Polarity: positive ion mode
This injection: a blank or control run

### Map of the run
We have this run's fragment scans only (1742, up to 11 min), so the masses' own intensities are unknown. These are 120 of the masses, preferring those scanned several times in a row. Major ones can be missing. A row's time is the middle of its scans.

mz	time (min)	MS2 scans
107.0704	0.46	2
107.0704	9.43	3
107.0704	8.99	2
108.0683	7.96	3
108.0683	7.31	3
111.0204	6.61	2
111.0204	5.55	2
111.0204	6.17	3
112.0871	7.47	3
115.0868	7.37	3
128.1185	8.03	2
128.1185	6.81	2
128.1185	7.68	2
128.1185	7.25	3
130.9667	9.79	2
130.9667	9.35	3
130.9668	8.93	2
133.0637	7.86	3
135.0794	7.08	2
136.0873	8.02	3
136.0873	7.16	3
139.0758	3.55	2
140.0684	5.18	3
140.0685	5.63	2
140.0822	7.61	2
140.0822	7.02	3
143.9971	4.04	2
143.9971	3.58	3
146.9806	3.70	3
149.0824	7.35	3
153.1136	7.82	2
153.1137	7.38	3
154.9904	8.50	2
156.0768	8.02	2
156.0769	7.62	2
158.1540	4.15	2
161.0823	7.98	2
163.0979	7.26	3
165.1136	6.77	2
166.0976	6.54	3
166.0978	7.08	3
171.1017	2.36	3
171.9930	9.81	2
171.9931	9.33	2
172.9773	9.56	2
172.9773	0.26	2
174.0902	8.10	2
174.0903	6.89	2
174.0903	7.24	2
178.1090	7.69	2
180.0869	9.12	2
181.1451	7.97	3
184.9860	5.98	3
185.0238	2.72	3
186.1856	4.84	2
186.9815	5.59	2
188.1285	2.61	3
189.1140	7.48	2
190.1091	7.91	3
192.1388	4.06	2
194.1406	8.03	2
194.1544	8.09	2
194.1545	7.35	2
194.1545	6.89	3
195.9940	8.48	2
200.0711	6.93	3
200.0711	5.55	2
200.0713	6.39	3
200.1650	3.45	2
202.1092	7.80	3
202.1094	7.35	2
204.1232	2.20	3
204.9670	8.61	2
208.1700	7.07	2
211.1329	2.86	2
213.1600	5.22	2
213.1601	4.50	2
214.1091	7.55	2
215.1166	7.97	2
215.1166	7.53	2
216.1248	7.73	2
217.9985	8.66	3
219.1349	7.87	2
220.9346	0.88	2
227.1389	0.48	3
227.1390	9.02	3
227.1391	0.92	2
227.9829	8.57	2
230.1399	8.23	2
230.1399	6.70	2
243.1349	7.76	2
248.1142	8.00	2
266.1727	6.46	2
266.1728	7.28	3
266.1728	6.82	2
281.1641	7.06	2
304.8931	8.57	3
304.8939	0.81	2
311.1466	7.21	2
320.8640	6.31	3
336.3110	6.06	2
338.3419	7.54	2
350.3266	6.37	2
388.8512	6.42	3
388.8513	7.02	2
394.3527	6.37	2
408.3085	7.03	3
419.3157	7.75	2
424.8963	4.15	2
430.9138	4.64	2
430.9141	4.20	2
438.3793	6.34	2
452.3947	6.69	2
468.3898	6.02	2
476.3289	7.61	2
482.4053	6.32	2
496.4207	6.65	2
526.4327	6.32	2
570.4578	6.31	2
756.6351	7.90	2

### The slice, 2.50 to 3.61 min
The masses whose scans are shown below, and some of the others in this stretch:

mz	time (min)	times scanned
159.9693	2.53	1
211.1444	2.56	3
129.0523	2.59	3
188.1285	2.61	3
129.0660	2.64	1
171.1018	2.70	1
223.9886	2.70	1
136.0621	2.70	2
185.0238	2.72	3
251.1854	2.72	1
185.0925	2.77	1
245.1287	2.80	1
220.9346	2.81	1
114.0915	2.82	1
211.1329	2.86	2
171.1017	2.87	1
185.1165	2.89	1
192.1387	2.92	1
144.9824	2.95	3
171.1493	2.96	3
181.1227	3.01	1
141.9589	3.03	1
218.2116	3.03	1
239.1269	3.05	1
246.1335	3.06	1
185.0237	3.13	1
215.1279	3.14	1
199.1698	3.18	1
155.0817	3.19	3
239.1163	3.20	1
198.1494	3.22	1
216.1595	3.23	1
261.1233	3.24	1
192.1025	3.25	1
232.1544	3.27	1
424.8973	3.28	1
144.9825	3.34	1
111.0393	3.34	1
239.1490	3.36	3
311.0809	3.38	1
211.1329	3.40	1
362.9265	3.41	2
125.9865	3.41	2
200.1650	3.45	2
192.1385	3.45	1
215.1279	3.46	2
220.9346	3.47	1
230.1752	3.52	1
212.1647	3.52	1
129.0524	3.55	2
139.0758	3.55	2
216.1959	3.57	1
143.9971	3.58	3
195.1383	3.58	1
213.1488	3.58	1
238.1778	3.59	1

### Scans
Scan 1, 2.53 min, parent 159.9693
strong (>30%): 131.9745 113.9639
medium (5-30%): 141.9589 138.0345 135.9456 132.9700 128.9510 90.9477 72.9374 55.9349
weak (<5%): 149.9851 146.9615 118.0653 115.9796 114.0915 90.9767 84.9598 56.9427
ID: Likely inorganic or metal-containing ion. Estimated probability 0.80.

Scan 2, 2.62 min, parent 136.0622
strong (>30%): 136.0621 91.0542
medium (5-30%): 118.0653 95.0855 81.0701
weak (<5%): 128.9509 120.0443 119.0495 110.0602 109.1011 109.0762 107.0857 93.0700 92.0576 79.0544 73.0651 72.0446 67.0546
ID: Best ion formula, uncertain: C5H6N5+.

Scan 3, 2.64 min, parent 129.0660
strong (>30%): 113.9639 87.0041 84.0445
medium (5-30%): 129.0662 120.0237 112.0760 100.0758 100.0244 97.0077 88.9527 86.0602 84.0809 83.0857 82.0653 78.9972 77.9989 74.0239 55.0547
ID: The ion is C5H9N2O2+. Some main peaks are unassigned, so the spectrum may be mixed.

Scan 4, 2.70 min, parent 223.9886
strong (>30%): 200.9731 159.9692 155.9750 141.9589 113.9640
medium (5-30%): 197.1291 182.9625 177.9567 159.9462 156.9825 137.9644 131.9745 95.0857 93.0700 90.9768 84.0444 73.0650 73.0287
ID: Likely inorganic or metal-containing ion. Estimated probability 0.65.

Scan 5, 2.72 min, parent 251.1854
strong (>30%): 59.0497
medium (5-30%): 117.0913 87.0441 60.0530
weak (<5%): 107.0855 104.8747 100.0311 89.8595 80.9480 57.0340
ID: [M+H]+ of C12H26O5; best candidate, uncertain: Tetrapropylene glycol, CC(O)COC(C)COC(C)COC(C)CO. Estimated probability 0.51.
Peaks:
m/z 57.0340 C3H5O+
m/z 59.0497 C3H7O+ (C9H20O4 lost)
m/z 87.0441 C4H7O2+
m/z 107.0855 C8H11+
m/z 117.0913 C6H13O2+ (C6H14O3 lost)
Possible structures for C12H26O5 [M+H]+ (probability):
Tetrapropylene glycol, CC(O)COC(C)COC(C)COC(C)CO: 51%
CC(O)COCC(C)OC(C)COCC(C)O: 7%
1-[2-[2-(2-hydroxypropoxy)propoxy]propoxy]propan-2-ol, CC(O)COCC(C)OCC(C)OCC(C)O: 6%
3-[3-[3-(3-hydroxypropoxy)propoxy]propoxy]propan-1-ol, OCCCOCCCOCCCOCCCO: 4%
none of these: 32%

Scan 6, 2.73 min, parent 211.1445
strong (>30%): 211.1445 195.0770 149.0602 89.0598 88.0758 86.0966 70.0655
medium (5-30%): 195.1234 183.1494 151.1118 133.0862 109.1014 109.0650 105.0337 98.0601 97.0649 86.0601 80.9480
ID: Best ion formula, uncertain: C11H19N2O2+. This scan alone may not settle the call. Estimated probability 0.73.
Peaks:
m/z 70.0655 C4H8N+ (C7H11NO2 lost)
m/z 86.0601 C4H8NO+ (C7H11NO lost)
m/z 86.0966 C5H12N+ (C6H7NO2 lost)
m/z 88.0758 C4H10NO+ (C7H9NO lost)
m/z 97.0649 C6H9O+ (C5H10N2O lost)
m/z 98.0601 C5H8NO+ (C6H11NO lost)
m/z 105.0337 C7H5O+
m/z 109.0650 C7H9O+ (C4H10N2O lost)
m/z 109.1014 C8H13+ (C3H6N2O2 lost)
m/z 151.1118 C10H15O+ (CH4N2O lost)
m/z 183.1494 C10H19N2O+ (CO lost)
m/z 211.1445 C11H19N2O2+ (precursor)

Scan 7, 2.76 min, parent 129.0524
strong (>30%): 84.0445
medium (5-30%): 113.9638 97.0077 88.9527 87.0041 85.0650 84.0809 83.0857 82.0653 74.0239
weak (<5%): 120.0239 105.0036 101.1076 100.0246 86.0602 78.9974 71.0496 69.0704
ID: Small ions: 84.0445 C4H6NO+, 74.0239 C2H4NO2+. Often a marker: 84.0445 (glutamate or glutamine fragment); isomers are possible.

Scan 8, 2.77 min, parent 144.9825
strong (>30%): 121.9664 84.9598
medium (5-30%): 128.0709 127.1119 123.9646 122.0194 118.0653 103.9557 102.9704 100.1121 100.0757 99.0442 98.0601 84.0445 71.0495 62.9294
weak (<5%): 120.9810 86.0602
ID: Likely inorganic or metal-containing ion. Estimated probability 0.80.

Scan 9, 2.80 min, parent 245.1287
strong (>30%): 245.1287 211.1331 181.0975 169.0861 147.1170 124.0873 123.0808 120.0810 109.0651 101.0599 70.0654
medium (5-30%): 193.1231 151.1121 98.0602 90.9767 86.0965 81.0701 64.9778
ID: Best ion formula, uncertain: C14H17N2O2+. Estimated probability 0.60.
Peaks:
m/z 70.0654 C4H8N+ (C10H9NO2 lost)
m/z 81.0701 C6H9+ (C8H8N2O2 lost)
m/z 86.0965 C5H12N+ (C9H5NO2 lost)
m/z 98.0602 C5H8NO+ (C9H9NO lost)
m/z 101.0599 C5H9O2+ (C9H8N2 lost)
m/z 109.0651 C7H9O+ (C7H8N2O lost)
m/z 120.0810 C8H10N+ (C6H7NO2 lost)
m/z 123.0808 C8H11O+ (C6H6N2O lost)
m/z 147.1170 C11H15+ (C3H2N2O2 lost)
m/z 151.1121 C10H15O+ (C4H2N2O lost)
m/z 181.0975 C9H13N2O2+ (C5H4 lost)
m/z 245.1287 C14H17N2O2+ (precursor)

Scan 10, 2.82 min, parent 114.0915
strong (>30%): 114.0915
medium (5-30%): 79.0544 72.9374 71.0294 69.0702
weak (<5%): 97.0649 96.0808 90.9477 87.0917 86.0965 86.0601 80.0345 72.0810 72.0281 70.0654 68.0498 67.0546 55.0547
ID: Likely formula C6H11NO ([M+H]+, ion C6H12NO+). Estimated probability 0.75.
Peaks:
m/z 55.0547 C4H7+ (C2H5NO lost)
m/z 67.0546 C5H7+ (CH5NO lost)
m/z 68.0498 C4H6N+ (C2H6O lost)
m/z 69.0702 C5H9+ (CH3NO lost)
m/z 70.0654 C4H8N+ (C2H4O lost)
m/z 72.0810 C4H10N+ (C2H2O lost)
m/z 79.0544 C6H7+ (H2O + NH3 lost)
m/z 86.0601 C4H8NO+ (C2H4 lost)
m/z 86.0965 C5H12N+ (CO lost)
m/z 96.0808 C6H10N+ (H2O lost)
m/z 97.0649 C6H9O+ (NH3 lost)
m/z 114.0915 C6H12NO+ (precursor)
Possible structures (probability):
Caprolactam, OC1=NCCCCC1 as [M+H]+: 33%
Aminocaproic acid, NCCCCCC(=O)O as [M+H-H2O]+: 4%
none of these: 63%

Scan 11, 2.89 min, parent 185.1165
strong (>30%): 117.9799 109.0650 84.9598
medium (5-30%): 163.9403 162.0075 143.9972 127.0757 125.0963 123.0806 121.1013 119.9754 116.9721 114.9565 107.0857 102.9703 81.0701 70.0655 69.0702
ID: Best ion formula, uncertain: C10H17O3+. The call may need more than this one scan. Some main peaks are unassigned, so the spectrum may be mixed.

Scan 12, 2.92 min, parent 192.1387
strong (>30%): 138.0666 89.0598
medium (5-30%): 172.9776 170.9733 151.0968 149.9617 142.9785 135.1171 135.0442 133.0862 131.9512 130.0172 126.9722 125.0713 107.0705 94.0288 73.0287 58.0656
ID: Best ion formula, uncertain: C12H18NO+. Possibly formed in the source. Some main peaks are unassigned, so the spectrum may be mixed.

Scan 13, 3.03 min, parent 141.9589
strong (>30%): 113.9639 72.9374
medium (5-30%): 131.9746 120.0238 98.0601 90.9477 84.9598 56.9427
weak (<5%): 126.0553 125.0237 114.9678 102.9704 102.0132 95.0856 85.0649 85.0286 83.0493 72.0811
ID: Likely inorganic or metal-containing ion. Estimated probability 0.80.

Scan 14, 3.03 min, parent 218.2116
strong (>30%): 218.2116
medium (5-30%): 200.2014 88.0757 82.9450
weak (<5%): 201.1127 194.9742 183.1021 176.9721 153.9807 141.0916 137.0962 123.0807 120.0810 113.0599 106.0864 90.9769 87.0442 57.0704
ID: The ion is C12H28NO2+.

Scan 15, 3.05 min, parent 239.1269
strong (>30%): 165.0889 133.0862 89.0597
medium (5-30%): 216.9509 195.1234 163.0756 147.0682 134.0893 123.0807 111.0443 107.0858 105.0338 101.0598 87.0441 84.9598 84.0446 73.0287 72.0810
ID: Small ions: 133.0862 C6H13O3+, 123.0807 C8H11O+, 111.0443 C6H7O2+, 107.0858 C8H11+, 101.0598 C5H9O2+, 89.0597 C4H9O2+, 87.0441 C4H7O2+, 73.0287 C3H5O2+, 72.0810 C4H10N+. Often a marker: 133.0862 (polyethylene glycol unit), 89.0597 (polyethylene glycol unit); isomers are possible.

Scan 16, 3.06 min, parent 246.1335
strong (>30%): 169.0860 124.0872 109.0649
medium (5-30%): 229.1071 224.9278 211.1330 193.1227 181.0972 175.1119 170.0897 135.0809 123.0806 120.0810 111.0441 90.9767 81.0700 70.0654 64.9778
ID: Likely formula C11H16O5 ([M+NH4]+, ion C11H20NO5+). Estimated probability 0.94.
Peaks:
m/z 81.0700 C6H9+ (C5H11NO5 lost)
m/z 109.0649 C7H9O+ (C4H11NO4 lost)
m/z 111.0441 C6H7O2+ (C5H13NO3 lost)
m/z 123.0806 C8H11O+ (C3H9NO4 lost)
m/z 135.0809 C9H11O+
m/z 169.0860 C9H13O3+ (C2H7NO2 lost)
m/z 229.1071 C11H17O5+ (NH3 lost)

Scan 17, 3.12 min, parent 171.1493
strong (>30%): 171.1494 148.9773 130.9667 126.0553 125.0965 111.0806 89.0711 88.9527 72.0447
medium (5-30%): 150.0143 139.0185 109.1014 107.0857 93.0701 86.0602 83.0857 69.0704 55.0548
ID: Best ion formula, uncertain: C9H19N2O+. Estimated probability 0.59.
Peaks:
m/z 55.0548 C4H7+ (C5H12N2O lost)
m/z 69.0704 C5H9+ (C4H10N2O lost)
m/z 72.0447 C3H6NO+ (C6H13N lost)
m/z 83.0857 C6H11+ (C3H8N2O lost)
m/z 86.0602 C4H8NO+ (C5H11N lost)
m/z 89.0711 C3H9N2O+ (C6H10 lost)
m/z 93.0701 C7H9+
m/z 107.0857 C8H11+
m/z 109.1014 C8H13+ (CH6N2O lost)
m/z 111.0806 C7H11O+ (C2H8N2 lost)
m/z 125.0965 C8H13O+ (CH6N2 lost)
m/z 171.1494 C9H19N2O+ (precursor)

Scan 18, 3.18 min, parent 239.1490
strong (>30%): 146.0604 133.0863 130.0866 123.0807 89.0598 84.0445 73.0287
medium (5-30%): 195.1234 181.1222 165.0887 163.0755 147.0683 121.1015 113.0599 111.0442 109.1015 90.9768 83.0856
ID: Likely formula C10H22O6 ([M+H]+, ion C10H23O6+). Estimated probability 0.74.
Peaks:
m/z 73.0287 C3H5O2+
m/z 83.0856 C6H11+
m/z 89.0598 C4H9O2+ (C6H14O4 lost)
m/z 109.1015 C8H13+
m/z 111.0442 C6H7O2+
m/z 113.0599 C6H9O2+
m/z 121.1015 C9H13+
m/z 123.0807 C8H11O+
m/z 133.0863 C6H13O3+ (C4H10O3 lost)
m/z 195.1234 C8H19O5+ (C2H4O lost)
Possible structures for C10H22O6 [M+H]+ (probability):
pentaethylene glycol, OCCOCCOCCOCCOCCO: 41%
4-[2-[2-(2-hydroxyethoxy)ethoxy]ethoxy]butane-1,3-diol, OCCOCCOCCOCC(O)CCO: 3%
none of these: 56%

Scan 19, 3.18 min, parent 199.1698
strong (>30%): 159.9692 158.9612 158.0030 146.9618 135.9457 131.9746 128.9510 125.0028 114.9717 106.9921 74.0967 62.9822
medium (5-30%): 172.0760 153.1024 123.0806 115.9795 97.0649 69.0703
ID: Small ions: 97.0649 C6H9O+, 69.0703 C5H9+.

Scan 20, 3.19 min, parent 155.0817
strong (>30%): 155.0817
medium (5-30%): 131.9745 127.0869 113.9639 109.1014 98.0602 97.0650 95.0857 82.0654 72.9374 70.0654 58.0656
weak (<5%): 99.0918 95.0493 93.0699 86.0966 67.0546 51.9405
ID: The ion is C7H11N2O2+.

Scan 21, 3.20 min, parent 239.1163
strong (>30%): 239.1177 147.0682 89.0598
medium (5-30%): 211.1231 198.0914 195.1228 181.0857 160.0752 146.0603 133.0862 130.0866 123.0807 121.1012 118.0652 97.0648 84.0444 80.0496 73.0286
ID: Small ions: 133.0862 C6H13O3+, 130.0866 C6H12NO2+, 123.0807 C8H11O+, 121.1012 C9H13+, 118.0652 C8H8N+, 97.0648 C6H9O+, 89.0598 C4H9O2+, 84.0444 C4H6NO+, 80.0496 C5H6N+, 73.0286 C3H5O2+. Often a marker: 133.0862 (polyethylene glycol unit), 89.0598 (polyethylene glycol unit), 84.0444 (glutamate or glutamine fragment); isomers are possible.

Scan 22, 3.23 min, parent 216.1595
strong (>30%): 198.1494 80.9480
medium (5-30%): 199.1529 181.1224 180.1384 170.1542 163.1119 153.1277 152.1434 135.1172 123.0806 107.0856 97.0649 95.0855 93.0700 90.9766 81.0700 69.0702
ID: Likely formula C11H21NO3 ([M+H]+, ion C11H22NO3+). Estimated probability 0.86.
Peaks:
m/z 69.0702 C5H9+ (C6H13NO3 lost)
m/z 81.0700 C6H9+ (C5H13NO3 lost)
m/z 93.0700 C7H9+
m/z 95.0855 C7H11+ (C4H11NO3 lost)
m/z 97.0649 C6H9O+ (C5H13NO2 lost)
m/z 107.0856 C8H11+
m/z 123.0806 C8H11O+
m/z 135.1172 C10H15+
m/z 152.1434 C10H18N+ (CH2O2 + H2O lost)
m/z 153.1277 C10H17O+ (CH5NO2 lost)
m/z 163.1119 C11H15O+ (2 H2O + NH3 lost)
m/z 170.1542 C10H20NO+ (CH2O2 lost)
m/z 180.1384 C11H18NO+ (2 H2O lost)
m/z 181.1224 C11H17O2+ (H2O + NH3 lost)
m/z 198.1494 C11H20NO2+ (H2O lost)
Possible structures for C11H21NO3 [M+H]+ (probability):
11-amino-11-oxoundecanoic acid, NC(=O)CCCCCCCCCC(=O)O (in silico): 17%
none of these: 83%

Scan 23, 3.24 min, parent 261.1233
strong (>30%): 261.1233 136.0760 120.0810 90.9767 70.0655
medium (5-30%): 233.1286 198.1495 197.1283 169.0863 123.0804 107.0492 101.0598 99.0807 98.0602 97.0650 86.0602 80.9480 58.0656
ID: The ion is C14H17N2O3+. Estimated probability 0.94.
Peaks:
m/z 58.0656 C3H8N+
m/z 70.0655 C4H8N+ (C10H9NO3 lost)
m/z 86.0602 C4H8NO+ (C10H9NO2 lost)
m/z 97.0650 C6H9O+ (C8H8N2O2 lost)
m/z 98.0602 C5H8NO+ (C9H9NO2 lost)
m/z 99.0807 C6H11O+ (C8H6N2O2 lost)
m/z 101.0598 C5H9O2+ (C9H8N2O lost)
m/z 107.0492 C7H7O+ (C7H10N2O2 lost)
m/z 120.0810 C8H10N+ (C6H7NO3 lost)
m/z 123.0804 C8H11O+ (C6H6N2O2 lost)
m/z 136.0760 C8H10NO+ (C6H7NO2 lost)
m/z 169.0863 C9H13O3+ (C5H4N2 lost)
m/z 233.1286 C13H17N2O2+ (CO lost)
m/z 261.1233 C14H17N2O3+ (precursor)

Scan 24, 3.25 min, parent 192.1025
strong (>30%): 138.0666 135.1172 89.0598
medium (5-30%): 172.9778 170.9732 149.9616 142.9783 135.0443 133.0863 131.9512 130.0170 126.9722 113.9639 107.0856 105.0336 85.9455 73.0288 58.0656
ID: Small ions: 138.0666 C6H8N3O+, 107.0856 C8H11+, 73.0288 C3H5O2+, 58.0656 C3H8N+.

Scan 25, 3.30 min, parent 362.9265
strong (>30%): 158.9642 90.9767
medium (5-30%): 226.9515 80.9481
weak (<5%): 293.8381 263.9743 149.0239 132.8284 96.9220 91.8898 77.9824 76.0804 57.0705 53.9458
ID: Likely salt cluster ion. Estimated probability 0.80.

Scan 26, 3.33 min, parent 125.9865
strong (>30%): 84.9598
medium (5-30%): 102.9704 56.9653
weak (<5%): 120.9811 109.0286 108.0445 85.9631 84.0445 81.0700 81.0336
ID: Probably not a sample metabolite as such: calcium adduct ion, CaC3H4NO2+. Estimated probability 0.65.

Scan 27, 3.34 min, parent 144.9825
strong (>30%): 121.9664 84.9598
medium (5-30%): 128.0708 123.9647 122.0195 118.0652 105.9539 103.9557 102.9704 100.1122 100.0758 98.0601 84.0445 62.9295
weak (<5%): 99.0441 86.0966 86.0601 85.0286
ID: Likely inorganic or metal-containing ion. Estimated probability 0.80.

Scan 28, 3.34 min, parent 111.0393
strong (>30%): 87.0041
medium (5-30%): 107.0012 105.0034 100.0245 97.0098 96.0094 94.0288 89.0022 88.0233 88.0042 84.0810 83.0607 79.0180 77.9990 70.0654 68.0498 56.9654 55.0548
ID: Unknown.

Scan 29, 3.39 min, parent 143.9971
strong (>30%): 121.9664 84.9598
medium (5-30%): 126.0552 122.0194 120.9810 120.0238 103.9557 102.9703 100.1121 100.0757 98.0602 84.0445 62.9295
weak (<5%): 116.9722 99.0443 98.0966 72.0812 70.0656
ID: Not annotated.

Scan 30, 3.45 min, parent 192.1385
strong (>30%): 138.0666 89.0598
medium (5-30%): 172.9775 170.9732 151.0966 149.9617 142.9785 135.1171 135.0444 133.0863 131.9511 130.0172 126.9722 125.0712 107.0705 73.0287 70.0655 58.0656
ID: Best ion formula, uncertain: C12H18NO+. Another ion of the same compound would help confirm this. Some main peaks are unassigned, so the spectrum may be mixed.

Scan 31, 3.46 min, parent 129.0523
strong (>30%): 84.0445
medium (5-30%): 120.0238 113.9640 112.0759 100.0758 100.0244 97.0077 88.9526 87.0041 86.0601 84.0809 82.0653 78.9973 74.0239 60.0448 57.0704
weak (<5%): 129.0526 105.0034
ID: Small ions: 84.0445 C4H6NO+, 74.0239 C2H4NO2+, 60.0448 C2H6NO+, 57.0704 C4H9+. Often a marker: 84.0445 (glutamate or glutamine fragment); isomers are possible.

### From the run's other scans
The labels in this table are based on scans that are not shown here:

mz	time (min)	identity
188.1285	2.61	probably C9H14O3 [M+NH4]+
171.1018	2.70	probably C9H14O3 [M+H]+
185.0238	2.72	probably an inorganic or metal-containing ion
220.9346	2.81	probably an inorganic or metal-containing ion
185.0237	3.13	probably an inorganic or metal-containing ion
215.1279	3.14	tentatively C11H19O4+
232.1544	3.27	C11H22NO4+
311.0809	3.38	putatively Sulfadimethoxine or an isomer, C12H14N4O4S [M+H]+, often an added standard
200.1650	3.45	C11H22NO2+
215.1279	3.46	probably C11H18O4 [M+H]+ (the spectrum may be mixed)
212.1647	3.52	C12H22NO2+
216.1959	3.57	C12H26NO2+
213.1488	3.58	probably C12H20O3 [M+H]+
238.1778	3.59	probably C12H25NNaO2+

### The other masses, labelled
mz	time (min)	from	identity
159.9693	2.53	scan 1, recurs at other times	probably an inorganic or metal-containing ion (perhaps background, or a peak's tail)
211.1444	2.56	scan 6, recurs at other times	tentatively C11H19N2O2+ (perhaps background, or a peak's tail)
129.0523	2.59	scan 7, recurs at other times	unknown (perhaps background, or a peak's tail)
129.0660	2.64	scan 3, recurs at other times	probably C5H9N2O2+ (the spectrum may be mixed) (perhaps background, or a peak's tail)
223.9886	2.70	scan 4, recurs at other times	probably an inorganic or metal-containing ion (perhaps background, or a peak's tail)
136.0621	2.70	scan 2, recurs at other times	tentatively C5H6N5+ (perhaps background, or a peak's tail)
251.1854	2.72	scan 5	tentatively Tetrapropylene glycol, C12H26O5 [M+H]+, usually a lab contaminant
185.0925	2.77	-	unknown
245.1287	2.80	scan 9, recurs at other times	tentatively C14H17N2O2+ (perhaps background, or a peak's tail)
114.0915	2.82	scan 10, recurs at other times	probably C6H11NO [M+H]+ (perhaps background, or a peak's tail)
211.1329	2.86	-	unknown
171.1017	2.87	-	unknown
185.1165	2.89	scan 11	tentatively C10H17O3+ (the spectrum may be mixed)
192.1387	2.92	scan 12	tentatively C12H18NO+ (the spectrum may be mixed)
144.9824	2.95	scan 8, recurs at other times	probably an inorganic or metal-containing ion (perhaps background, or a peak's tail)
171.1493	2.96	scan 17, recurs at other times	tentatively C9H19N2O+ (perhaps background, or a peak's tail)
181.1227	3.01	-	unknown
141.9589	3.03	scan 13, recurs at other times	probably an inorganic or metal-containing ion (perhaps background, or a peak's tail)
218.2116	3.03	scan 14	probably C12H28NO2+
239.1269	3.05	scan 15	unknown
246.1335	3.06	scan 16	probably C11H16O5 [M+NH4]+
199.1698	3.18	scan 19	unknown
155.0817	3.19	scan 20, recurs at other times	probably C7H11N2O2+ (perhaps background, or a peak's tail)
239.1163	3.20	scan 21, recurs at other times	unknown (perhaps background, or a peak's tail)
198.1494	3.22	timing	probably [M+H-H2O]+ of the molecule that gives 216.1595 (C11H21NO3)
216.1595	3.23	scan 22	probably C11H21NO3 [M+H]+
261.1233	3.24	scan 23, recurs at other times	C14H17N2O3+ (perhaps background, or a peak's tail)
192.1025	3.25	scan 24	unknown
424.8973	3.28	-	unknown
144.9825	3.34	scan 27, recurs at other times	probably an inorganic or metal-containing ion (perhaps background, or a peak's tail)
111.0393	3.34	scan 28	unknown
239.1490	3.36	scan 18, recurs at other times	probably C10H22O6 [M+H]+ (perhaps background, or a peak's tail)
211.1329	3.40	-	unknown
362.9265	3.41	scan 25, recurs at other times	probably a salt cluster ion (perhaps background, or a peak's tail)
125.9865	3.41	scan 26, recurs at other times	probably a calcium adduct ion (perhaps background, or a peak's tail)
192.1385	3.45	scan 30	tentatively C12H18NO+ (the spectrum may be mixed)
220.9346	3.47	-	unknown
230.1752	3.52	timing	probably [M+NH4]+ of the molecule that gives 213.1488 (C12H20O3)
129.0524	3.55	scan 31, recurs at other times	unknown (perhaps background, or a peak's tail)
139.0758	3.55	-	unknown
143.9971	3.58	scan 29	unknown
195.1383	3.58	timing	probably [M+H-H2O]+ of the molecule that gives 213.1488 (C12H20O3)

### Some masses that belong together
- At 3.23 min, 2 masses probably come from one molecule, C11H21NO3: 216.1595 [M+H]+ and 198.1494 [M+H-H2O]+.
- At 3.58 min, 3 masses probably come from one molecule, C12H20O3: 213.1488 [M+H]+, 230.1752 [M+NH4]+ and 195.1383 [M+H-H2O]+.